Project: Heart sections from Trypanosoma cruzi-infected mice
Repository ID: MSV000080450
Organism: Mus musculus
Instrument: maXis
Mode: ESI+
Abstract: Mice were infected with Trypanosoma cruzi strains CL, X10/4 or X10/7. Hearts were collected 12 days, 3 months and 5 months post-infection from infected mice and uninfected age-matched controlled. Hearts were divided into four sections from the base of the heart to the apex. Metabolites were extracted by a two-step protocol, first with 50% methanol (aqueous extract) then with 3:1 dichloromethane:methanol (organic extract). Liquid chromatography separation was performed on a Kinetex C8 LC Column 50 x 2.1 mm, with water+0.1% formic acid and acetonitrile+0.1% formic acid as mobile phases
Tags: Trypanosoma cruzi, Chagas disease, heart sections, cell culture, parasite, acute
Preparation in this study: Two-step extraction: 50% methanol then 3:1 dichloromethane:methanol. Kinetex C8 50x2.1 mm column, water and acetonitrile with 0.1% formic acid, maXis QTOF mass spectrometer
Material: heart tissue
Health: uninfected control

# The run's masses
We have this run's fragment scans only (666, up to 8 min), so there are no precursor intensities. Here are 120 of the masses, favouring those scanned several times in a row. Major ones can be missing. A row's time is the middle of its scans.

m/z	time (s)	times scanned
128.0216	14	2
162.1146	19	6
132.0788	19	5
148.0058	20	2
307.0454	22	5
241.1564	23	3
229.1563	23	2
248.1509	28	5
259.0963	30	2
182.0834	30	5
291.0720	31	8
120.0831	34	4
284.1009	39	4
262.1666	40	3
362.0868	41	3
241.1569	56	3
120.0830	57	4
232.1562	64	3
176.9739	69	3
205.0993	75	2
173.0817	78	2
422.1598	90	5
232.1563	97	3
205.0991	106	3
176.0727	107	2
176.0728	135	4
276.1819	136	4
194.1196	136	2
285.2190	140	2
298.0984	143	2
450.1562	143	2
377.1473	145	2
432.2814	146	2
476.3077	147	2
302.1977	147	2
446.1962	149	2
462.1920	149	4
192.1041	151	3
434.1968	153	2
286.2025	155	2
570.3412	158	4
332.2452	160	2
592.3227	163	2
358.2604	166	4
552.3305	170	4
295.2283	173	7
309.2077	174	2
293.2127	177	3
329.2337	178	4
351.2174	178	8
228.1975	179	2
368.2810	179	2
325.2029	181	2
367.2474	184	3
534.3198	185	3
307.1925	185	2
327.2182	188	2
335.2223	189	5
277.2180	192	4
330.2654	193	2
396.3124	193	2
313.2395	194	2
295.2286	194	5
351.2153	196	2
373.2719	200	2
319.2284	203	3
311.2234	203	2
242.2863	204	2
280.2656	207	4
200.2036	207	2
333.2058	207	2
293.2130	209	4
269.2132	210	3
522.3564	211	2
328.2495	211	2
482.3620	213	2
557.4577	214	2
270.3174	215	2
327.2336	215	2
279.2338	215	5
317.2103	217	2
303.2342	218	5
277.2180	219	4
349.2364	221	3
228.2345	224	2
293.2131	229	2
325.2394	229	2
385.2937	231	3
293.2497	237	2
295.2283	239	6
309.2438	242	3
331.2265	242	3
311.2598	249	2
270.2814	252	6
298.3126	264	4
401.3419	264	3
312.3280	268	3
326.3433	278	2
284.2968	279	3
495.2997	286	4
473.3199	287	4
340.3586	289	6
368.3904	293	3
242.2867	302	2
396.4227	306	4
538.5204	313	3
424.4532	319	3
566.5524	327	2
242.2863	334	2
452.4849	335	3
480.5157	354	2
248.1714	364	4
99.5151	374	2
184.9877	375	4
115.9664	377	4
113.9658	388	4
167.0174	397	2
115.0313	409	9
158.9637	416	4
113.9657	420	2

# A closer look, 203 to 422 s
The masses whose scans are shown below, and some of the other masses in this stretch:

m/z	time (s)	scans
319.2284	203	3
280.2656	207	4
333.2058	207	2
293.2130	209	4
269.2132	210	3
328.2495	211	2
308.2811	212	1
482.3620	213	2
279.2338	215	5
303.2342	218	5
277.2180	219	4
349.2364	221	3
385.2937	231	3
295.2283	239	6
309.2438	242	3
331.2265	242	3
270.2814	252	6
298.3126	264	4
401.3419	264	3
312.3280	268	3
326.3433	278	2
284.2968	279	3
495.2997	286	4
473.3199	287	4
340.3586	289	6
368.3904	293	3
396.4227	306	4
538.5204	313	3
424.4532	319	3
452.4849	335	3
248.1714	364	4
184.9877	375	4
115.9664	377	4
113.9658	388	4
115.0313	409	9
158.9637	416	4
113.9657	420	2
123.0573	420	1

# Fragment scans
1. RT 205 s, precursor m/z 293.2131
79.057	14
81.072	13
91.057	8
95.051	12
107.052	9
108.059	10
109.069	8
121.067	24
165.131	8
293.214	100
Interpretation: Tentative composition C18H29O3+. This scan alone may not settle the call.

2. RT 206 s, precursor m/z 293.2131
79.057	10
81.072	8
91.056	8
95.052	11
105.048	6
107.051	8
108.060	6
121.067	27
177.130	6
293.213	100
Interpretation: Composition C18H29O3+; not identified further. This scan alone may not settle the call.

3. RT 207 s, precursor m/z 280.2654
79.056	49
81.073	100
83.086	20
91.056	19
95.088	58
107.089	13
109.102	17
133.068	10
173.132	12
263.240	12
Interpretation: Composition C18H34NO+; not identified further. This scan alone may not settle the call. Much of the strong signal is not assigned to this ion.

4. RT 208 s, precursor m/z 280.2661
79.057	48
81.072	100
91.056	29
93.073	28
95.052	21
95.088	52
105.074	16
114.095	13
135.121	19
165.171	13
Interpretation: Tentative composition C18H34NO+. Much of the strong signal is not assigned to this ion.

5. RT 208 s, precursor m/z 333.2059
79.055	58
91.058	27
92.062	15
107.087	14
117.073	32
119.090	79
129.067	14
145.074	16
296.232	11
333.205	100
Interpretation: Tentative composition C18H30NaO4+. Another ion of the same compound would help confirm this.

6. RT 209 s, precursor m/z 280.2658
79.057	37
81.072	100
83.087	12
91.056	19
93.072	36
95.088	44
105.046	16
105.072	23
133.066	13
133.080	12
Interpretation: Composition C18H34NO+; not identified further. This scan alone may not settle the call. Much of the strong signal is not assigned to this ion.

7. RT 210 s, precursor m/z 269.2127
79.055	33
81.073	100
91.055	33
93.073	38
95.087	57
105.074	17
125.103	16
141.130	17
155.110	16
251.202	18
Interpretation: Tentative composition C16H29O3+. Much of the strong signal is not assigned to this ion.

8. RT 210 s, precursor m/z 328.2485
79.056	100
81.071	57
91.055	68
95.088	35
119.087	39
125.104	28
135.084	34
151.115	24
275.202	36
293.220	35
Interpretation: Ion C18H34NO4+, likely [M+NH4]+ of C18H30O4; structure open.

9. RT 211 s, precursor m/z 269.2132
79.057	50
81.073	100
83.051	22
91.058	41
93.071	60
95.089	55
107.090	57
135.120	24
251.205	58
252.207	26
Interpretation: Composition C16H29O3+; not identified further. This scan alone may not settle the call. Much of the strong signal is not assigned to this ion.

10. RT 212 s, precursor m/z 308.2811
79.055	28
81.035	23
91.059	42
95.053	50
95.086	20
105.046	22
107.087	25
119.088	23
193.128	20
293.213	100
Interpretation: By mass alone: 107.087 C8H11+, 79.055 C6H7+.

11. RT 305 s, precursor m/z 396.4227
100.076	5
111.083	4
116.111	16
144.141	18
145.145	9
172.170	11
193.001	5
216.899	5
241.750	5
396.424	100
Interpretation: Unassigned.

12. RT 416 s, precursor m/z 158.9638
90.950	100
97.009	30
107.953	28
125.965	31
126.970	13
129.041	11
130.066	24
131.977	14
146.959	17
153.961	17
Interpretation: Reads as salt cluster ion.

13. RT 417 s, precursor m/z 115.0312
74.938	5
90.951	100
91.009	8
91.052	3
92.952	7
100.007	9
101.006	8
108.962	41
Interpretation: Reads as inorganic or metal-containing ion. This scan alone may not settle the call.

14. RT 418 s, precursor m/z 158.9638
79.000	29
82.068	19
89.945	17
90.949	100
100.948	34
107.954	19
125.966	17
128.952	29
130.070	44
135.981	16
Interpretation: Reads as salt cluster ion. This scan alone may not settle the call.

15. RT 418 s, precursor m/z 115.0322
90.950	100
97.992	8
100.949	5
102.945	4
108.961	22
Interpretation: Reads as inorganic or metal-containing ion.

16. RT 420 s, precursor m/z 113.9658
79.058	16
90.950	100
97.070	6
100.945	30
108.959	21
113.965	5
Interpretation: Reads as inorganic or metal-containing ion. This scan alone may not settle the call.

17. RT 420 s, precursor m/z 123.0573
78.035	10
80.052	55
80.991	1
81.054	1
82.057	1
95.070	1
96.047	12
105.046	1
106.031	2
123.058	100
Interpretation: Mass differences fit HCN to 96.047, HNCO to 80.052, CH3NO to 78.035.

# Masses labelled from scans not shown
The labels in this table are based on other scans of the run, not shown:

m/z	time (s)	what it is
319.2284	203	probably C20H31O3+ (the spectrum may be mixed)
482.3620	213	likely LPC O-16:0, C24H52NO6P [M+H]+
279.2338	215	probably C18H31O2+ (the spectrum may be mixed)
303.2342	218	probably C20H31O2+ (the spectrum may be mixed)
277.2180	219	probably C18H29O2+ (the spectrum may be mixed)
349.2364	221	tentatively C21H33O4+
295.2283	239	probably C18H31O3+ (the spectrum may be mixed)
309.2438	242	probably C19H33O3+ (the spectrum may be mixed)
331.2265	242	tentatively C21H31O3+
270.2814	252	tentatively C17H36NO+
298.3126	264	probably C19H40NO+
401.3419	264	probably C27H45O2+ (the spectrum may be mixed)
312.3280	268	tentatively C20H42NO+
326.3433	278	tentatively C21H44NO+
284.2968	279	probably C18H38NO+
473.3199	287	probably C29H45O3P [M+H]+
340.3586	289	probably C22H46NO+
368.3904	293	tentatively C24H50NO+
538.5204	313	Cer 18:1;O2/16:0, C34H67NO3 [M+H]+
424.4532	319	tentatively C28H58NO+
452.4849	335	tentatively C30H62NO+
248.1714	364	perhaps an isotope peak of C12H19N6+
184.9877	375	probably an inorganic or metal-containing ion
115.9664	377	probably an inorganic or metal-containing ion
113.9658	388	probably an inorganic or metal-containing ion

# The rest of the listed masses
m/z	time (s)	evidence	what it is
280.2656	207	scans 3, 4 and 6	probably C18H34NO+ (the spectrum may be mixed)
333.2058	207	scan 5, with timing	probably [M+Na]+ of the molecule that gives 328.2495 (C18H30O4)
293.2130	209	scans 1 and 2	tentatively C18H29O3+
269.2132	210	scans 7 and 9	tentatively C16H29O3+ (the spectrum may be mixed)
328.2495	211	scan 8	probably C18H30O4 [M+NH4]+
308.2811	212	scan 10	no label
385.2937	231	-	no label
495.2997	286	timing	probably [M+Na]+ of the molecule that gives 473.3199 (C29H45O3P)
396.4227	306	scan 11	no label
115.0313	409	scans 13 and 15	probably an inorganic or metal-containing ion
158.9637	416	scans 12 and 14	probably a salt cluster ion
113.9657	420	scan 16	probably an inorganic or metal-containing ion
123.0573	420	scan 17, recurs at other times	no label (perhaps background, or a peak's tail)

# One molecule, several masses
- At 211 s, 2 masses probably come from one molecule, C18H30O4: 328.2495 [M+NH4]+ and 333.2058 [M+Na]+.
- At 287 s, 2 masses probably come from one molecule, C29H45O3P: 473.3199 [M+H]+ and 495.2997 [M+Na]+.